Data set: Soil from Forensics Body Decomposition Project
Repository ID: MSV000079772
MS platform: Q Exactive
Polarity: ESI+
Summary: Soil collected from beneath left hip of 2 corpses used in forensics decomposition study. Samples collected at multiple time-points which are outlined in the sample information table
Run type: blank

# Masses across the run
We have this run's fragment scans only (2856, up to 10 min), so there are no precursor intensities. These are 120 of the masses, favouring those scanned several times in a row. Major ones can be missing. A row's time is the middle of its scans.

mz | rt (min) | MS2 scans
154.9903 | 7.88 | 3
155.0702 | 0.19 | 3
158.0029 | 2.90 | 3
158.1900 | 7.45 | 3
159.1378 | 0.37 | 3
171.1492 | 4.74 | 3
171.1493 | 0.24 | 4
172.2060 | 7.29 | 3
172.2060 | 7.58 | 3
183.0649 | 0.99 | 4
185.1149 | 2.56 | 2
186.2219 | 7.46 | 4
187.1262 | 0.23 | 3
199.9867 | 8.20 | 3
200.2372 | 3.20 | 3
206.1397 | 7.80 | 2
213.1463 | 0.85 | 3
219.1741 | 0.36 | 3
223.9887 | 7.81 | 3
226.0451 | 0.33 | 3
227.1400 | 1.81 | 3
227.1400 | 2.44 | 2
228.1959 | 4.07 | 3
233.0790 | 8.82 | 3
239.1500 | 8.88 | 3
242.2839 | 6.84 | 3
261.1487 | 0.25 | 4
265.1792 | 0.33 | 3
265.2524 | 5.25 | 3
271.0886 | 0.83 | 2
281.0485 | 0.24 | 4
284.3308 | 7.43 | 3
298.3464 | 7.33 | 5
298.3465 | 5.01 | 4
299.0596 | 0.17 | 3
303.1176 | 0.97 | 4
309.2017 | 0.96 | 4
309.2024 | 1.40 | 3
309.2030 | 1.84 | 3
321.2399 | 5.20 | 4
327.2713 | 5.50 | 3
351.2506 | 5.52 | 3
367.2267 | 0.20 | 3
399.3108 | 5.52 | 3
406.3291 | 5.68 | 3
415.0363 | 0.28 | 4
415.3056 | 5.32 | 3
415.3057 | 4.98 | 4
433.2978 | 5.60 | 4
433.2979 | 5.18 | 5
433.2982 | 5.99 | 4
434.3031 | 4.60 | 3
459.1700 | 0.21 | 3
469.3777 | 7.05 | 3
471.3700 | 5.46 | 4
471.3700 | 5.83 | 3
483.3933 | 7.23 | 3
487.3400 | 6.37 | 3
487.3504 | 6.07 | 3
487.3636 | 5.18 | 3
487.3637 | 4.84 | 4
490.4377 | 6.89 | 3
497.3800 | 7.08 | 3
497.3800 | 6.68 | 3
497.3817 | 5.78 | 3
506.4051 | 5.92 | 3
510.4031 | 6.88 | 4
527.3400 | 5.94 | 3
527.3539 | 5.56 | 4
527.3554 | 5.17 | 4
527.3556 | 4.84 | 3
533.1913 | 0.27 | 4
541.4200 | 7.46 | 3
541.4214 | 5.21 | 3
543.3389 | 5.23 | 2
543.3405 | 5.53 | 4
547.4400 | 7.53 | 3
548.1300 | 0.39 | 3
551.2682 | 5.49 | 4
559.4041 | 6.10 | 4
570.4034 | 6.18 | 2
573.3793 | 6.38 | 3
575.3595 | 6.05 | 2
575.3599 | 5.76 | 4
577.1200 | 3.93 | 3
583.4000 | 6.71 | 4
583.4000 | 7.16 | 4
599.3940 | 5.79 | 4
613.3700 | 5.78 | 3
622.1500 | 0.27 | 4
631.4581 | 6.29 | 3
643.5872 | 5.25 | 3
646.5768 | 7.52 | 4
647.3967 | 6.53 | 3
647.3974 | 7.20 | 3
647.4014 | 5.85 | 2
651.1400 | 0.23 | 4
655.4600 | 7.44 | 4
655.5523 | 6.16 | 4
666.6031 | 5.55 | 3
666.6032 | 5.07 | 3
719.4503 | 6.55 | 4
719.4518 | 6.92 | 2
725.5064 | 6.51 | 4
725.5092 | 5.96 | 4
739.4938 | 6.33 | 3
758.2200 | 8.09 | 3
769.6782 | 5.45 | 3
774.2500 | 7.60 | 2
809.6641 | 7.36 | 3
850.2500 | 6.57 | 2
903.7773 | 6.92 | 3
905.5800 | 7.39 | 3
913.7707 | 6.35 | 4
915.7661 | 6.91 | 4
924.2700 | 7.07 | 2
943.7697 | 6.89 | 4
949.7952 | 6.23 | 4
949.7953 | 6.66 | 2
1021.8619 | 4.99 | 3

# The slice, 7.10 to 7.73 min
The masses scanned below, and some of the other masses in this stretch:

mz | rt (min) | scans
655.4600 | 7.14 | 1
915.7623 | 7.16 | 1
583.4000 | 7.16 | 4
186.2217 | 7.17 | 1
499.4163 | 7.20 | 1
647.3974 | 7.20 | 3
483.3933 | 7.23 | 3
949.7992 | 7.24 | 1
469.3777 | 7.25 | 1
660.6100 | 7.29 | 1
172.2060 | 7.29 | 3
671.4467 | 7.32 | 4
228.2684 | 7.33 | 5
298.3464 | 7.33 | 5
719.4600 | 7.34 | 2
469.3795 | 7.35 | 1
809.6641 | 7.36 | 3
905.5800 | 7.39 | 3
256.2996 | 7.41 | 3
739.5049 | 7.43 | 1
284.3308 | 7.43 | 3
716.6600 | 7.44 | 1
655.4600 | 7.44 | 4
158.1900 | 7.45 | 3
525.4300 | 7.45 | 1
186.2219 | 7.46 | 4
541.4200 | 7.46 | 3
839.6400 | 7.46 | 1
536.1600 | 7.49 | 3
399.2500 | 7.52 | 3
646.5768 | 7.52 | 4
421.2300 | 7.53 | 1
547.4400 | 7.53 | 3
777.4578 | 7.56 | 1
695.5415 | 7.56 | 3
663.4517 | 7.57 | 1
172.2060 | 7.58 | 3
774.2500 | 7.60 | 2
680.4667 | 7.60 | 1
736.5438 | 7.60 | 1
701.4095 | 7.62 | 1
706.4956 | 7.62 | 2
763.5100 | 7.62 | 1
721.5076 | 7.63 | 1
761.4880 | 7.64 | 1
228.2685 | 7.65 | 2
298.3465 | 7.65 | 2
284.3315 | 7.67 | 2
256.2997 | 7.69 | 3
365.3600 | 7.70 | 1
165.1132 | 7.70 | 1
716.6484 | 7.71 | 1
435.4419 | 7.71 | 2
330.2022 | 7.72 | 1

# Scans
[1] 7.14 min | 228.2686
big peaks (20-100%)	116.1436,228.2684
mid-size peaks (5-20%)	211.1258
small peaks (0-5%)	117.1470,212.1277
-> Composition C15H34N+; not identified further. (p = 1.00). Class: Organonitrogen compounds.
Fragment ions:
- 228.2684 = precursor
- 116.1436 = C7H18N+ loss of C8H16

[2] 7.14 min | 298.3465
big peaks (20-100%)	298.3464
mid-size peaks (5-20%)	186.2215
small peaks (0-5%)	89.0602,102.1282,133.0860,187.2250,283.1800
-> Ranked ion formulas (unconfirmed): C20H44N+ 0.68. If C20H44N+: fragment formulas: 186.2215 C12H28N+, 102.1282 C6H16N+.

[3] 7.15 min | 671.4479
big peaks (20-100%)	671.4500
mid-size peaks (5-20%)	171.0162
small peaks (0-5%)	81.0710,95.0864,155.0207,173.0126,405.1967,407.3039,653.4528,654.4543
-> Best ion formula, uncertain: C38H64NaO8+.

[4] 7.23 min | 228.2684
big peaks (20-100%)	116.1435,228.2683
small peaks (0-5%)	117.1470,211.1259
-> Composition C15H34N+; not identified further. (p = 1.00).
Fragment ions:
- 228.2683 = precursor
- 116.1435 = C7H18N+ loss of C8H16

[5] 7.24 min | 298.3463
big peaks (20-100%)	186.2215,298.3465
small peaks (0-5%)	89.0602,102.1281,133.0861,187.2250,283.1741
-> Composition C20H44N+; not identified further. (p = 0.97). Class: Organonitrogen compounds.
Fragment ions:
- 298.3465 = precursor
- 186.2215 = C12H28N+ loss of C8H16
- 102.1281 = C6H16N+ loss of C14H28

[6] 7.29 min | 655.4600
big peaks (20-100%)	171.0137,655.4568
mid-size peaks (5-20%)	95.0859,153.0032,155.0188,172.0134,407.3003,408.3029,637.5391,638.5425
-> Small ions: 95.0859 C7H11+.

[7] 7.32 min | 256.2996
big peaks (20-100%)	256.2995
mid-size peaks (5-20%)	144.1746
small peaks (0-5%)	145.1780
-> Composition C17H38N+; not identified further. (p = 1.00). Class: Organonitrogen compounds.
Fragment ions:
- 256.2995 = precursor
- 144.1746 = C9H22N+ loss of C8H16

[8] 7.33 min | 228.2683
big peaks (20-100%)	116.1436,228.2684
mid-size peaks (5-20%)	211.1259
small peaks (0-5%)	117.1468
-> Composition C15H34N+; not identified further. (p = 1.00). Class: Organonitrogen compounds.
Fragment ions:
- 228.2684 = precursor
- 116.1436 = C7H18N+ loss of C8H16

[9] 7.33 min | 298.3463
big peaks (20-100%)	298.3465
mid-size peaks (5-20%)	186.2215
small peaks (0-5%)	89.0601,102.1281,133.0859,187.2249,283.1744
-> Composition C20H44N+; not identified further. (p = 0.97). Class: Organonitrogen compounds.
Fragment ions:
- 298.3465 = precursor
- 186.2215 = C12H28N+ loss of C8H16
- 102.1281 = C6H16N+ loss of C14H28

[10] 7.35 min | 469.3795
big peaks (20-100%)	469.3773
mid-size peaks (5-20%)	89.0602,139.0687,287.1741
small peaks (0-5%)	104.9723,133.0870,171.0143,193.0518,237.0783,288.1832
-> Likely formula C26H55O3P ([M+Na]+, ion C26H55NaO3P+).

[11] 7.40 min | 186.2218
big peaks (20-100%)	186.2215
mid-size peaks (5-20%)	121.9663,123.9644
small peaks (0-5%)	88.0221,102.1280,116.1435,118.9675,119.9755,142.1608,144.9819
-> Best ion formula, uncertain: C12H28N+. May be an in-source fragment.

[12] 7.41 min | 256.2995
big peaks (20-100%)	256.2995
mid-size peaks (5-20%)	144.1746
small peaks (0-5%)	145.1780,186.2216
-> Composition C17H38N+; not identified further. (p = 1.00). Class: Organonitrogen compounds.
Fragment ions:
- 256.2995 = precursor
- 186.2216 = C12H28N+ loss of C5H10
- 144.1746 = C9H22N+ loss of C8H16

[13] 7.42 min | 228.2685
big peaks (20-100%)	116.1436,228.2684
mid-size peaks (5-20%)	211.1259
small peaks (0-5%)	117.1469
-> Composition C15H34N+; not identified further. (p = 1.00). Class: Organonitrogen compounds.
Fragment ions:
- 228.2684 = precursor
- 116.1436 = C7H18N+ loss of C8H16

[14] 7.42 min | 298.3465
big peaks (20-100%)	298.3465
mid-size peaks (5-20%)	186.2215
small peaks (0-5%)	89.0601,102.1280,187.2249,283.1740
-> Composition C20H44N+; not identified further. (p = 0.97). Class: Organonitrogen compounds.
Fragment ions:
- 298.3465 = precursor
- 186.2215 = C12H28N+ loss of C8H16
- 102.1280 = C6H16N+ loss of C14H28

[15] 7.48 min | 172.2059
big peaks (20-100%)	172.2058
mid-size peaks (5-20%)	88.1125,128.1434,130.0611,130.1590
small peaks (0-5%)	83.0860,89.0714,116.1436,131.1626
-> Likely formula C11H25N ([M+H]+, ion C11H26N+). (p = 0.92).
Fragment ions:
- 172.2058 = precursor
- 130.1590 = C8H20N+ loss of C3H6
- 128.1434 = C8H18N+ loss of C3H8
- 116.1436 = C7H18N+ loss of C4H8
- 88.1125 = C5H14N+ loss of C6H12
- 83.0860 = C6H11+

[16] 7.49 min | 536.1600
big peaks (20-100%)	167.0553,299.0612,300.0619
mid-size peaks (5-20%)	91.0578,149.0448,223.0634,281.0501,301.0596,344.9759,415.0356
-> Likely siloxane background ion. (p = 0.95)

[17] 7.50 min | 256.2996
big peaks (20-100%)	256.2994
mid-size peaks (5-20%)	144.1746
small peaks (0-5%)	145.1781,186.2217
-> Composition C17H38N+; not identified further. (p = 1.00).
Fragment ions:
- 256.2994 = precursor
- 186.2217 = C12H28N+ loss of C5H10
- 144.1746 = C9H22N+ loss of C8H16

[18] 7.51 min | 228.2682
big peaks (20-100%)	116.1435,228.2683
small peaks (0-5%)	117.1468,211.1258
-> Composition C15H34N+; not identified further. (p = 1.00). Class: Organonitrogen compounds.
Fragment ions:
- 228.2683 = precursor
- 116.1435 = C7H18N+ loss of C8H16

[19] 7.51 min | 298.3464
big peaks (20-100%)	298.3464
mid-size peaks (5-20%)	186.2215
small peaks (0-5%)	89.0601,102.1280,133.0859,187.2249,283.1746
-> Composition C20H44N+; not identified further. (p = 0.97). Class: Organonitrogen compounds.
Fragment ions:
- 298.3464 = precursor
- 186.2215 = C12H28N+ loss of C8H16
- 102.1280 = C6H16N+ loss of C14H28

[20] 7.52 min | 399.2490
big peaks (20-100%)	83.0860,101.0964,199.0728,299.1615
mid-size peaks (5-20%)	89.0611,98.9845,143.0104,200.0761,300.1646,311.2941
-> Tentative: Tri(butoxyethyl)phosphate (C18H39O7P, [M+H]+), CCCCOCCOP(=O)(OCCOCCCC)OCCOCCCC, or a close isomer. Belongs to Organic phosphoric acids and derivatives.
Fragment ions:
- 299.1615 = C12H28O6P+ loss of C6H12O
- 199.0728 = C6H16O5P+
- 143.0104 = C2H8O5P+
- 101.0964 = C6H13O+
- 98.9845 = H4O4P+
- 83.0860 = C6H11+

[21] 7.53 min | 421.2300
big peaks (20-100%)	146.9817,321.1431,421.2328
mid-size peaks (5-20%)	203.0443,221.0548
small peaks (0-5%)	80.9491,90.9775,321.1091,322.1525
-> Likely formula C18H39O7P ([M+Na]+, ion C18H39NaO7P+). (p = 0.98).
Fragment ions:
- 421.2328 = precursor
- 321.1431 = C12H27NaO6P+ loss of C6H12O
- 321.1091 = C11H23NaO7P+ loss of C7H16
- 221.0548 = C6H15NaO5P+
- 203.0443 = C6H13NaO4P+
- 146.9817 = C2H5NaO4P+

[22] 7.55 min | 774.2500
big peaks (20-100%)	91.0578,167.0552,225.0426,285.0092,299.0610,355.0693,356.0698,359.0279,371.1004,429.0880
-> Likely siloxane background ion. (p = 0.95)

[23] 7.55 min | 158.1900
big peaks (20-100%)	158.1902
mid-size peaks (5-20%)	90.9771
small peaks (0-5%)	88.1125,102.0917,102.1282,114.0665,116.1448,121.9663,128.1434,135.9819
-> Best ion formula, uncertain: C10H24N+. A better scan would help confirm this.

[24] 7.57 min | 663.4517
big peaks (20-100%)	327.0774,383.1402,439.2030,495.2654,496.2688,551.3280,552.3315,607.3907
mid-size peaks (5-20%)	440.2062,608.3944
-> Putatively Tris(2,4-di-tert-butylphenyl)phosphate (C42H63O4P, [M+H]+): CC(C)(C)c1ccc(OP(=O)(Oc2ccc(C(C)(C)C)cc2C(C)(C)C)Oc2ccc(C(C)(C)C)cc2C(C)(C)C)c(C(C)(C)C)c1.
Fragment ions:
- 607.3907 = C38H56O4P+ loss of C4H8
- 551.3280 = C34H48O4P+ loss of C8H16
- 495.2654 = C30H40O4P+ loss of C12H24
- 439.2030 = C26H32O4P+
- 383.1402 = C22H24O4P+
- 327.0774 = C18H16O4P+

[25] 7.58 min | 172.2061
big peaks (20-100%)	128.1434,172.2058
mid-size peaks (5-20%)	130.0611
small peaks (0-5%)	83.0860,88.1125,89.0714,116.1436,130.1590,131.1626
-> Likely formula C11H25N ([M+H]+, ion C11H26N+). (p = 0.92). Class: Organonitrogen compounds.
Fragment ions:
- 172.2058 = precursor
- 130.1590 = C8H20N+ loss of C3H6
- 128.1434 = C8H18N+ loss of C3H8
- 116.1436 = C7H18N+ loss of C4H8
- 88.1125 = C5H14N+ loss of C6H12
- 83.0860 = C6H11+

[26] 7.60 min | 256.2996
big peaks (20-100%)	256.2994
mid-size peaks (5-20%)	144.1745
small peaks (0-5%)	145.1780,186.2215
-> Composition C17H38N+; not identified further. (p = 1.00). Class: Organonitrogen compounds.
Fragment ions:
- 256.2994 = precursor
- 186.2215 = C12H28N+ loss of C5H10
- 144.1745 = C9H22N+ loss of C8H16

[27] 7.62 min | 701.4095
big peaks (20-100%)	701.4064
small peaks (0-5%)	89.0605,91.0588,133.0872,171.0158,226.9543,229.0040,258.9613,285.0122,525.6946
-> Elutes with scan 24, and together they fit one molecule, C42H63O4P, as [M+H]+ there and [M+K]+ here. So this ion is probably C42H63KO4P+.

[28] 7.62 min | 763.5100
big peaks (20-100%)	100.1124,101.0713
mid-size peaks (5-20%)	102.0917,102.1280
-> Small ions: 102.1280 C6H16N+, 102.0917 C5H12NO+, 101.0713 C4H9N2O+, 100.1124 C6H14N+.

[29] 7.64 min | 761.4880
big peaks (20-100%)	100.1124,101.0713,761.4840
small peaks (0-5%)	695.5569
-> Small ions: 101.0713 C4H9N2O+, 100.1124 C6H14N+.

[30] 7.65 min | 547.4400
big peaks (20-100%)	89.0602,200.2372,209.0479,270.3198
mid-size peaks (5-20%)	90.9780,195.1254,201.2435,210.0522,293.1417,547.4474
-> Small ions: 89.0602 C4H9O2+.

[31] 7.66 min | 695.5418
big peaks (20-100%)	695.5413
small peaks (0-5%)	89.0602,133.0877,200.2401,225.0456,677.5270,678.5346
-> Likely inorganic or metal-containing ion. A better scan would help confirm this. (p = 0.78)

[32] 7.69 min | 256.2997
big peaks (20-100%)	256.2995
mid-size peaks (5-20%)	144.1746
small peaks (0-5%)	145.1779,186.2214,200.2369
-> Composition C17H38N+; not identified further. (p = 1.00). Class: Organonitrogen compounds.
Fragment ions:
- 256.2995 = precursor
- 200.2369 = C13H30N+ loss of C4H8
- 186.2214 = C12H28N+ loss of C5H10
- 144.1746 = C9H22N+ loss of C8H16

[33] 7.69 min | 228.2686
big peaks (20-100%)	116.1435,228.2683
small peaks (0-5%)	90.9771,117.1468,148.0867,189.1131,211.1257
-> Composition C15H34N+; not identified further. (p = 1.00).
Fragment ions:
- 228.2683 = precursor
- 116.1435 = C7H18N+ loss of C8H16

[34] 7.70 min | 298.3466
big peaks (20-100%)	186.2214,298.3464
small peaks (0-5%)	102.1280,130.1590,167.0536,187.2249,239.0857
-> Composition C20H44N+; not identified further. (p = 0.97). Class: Organonitrogen compounds.
Fragment ions:
- 298.3464 = precursor
- 186.2214 = C12H28N+ loss of C8H16
- 130.1590 = C8H20N+ loss of C12H24
- 102.1280 = C6H16N+ loss of C14H28

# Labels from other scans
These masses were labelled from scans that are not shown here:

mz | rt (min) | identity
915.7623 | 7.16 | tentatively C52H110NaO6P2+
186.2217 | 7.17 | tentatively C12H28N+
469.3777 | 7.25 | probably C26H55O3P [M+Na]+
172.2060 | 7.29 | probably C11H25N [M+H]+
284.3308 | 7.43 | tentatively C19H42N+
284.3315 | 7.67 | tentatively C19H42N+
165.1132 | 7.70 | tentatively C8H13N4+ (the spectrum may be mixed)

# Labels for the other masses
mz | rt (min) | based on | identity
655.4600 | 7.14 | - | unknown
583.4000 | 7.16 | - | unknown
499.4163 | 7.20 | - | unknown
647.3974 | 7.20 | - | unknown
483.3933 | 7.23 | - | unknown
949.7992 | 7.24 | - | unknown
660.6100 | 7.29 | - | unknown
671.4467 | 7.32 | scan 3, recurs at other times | tentatively C38H64NaO8+ (perhaps background, or a peak's tail)
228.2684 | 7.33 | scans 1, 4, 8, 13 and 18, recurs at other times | C15H34N+ (perhaps background, or a peak's tail)
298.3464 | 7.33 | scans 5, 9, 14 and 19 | C20H44N+
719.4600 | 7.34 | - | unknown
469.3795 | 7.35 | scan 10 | probably C26H55O3P [M+Na]+
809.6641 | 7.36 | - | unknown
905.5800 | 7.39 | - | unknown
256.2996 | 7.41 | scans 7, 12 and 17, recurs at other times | C17H38N+ (perhaps background, or a peak's tail)
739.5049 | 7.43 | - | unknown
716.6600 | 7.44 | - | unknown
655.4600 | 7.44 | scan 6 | unknown
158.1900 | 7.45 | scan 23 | tentatively C10H24N+
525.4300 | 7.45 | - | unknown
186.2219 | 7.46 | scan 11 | tentatively C12H28N+
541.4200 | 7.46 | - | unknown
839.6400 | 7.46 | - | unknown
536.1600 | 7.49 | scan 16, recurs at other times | probably a siloxane background ion (perhaps background, or a peak's tail)
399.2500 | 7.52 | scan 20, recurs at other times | tentatively Tri(butoxyethyl)phosphate or an isomer, C18H39O7P [M+H]+, usually a lab contaminant (perhaps background, or a peak's tail)
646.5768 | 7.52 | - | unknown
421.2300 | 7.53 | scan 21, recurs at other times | probably C18H39O7P [M+Na]+ (perhaps background, or a peak's tail)
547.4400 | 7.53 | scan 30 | unknown
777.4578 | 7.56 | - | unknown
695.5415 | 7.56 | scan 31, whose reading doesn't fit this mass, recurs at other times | unknown (perhaps background, or a peak's tail)
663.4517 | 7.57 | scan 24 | putatively Tris(2,4-di-tert-butylphenyl)phosphate, C42H63O4P [M+H]+, usually a lab contaminant
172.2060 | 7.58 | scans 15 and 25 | probably C11H25N [M+H]+
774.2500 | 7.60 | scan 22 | probably a siloxane background ion
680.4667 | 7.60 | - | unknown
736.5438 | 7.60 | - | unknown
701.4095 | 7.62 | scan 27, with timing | probably [M+K]+ of the molecule that gives 663.4517 (putatively Tris(2,4-di-tert-butylphenyl)phosphate), usually a lab contaminant
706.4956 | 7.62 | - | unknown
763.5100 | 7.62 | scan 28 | unknown
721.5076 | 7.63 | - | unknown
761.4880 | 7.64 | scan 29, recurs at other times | unknown (perhaps background, or a peak's tail)
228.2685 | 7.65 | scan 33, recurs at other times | C15H34N+ (perhaps background, or a peak's tail)
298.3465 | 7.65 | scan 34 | C20H44N+
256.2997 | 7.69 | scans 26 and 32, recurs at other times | C17H38N+ (perhaps background, or a peak's tail)
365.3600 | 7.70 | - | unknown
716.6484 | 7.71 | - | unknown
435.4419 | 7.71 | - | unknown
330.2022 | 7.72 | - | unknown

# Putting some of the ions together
- At 7.57 min, 2 masses probably come from one molecule, putatively Tris(2,4-di-tert-butylphenyl)phosphate (C42H63O4P), usually a lab contaminant: 663.4517 [M+H]+ and 701.4095 [M+K]+.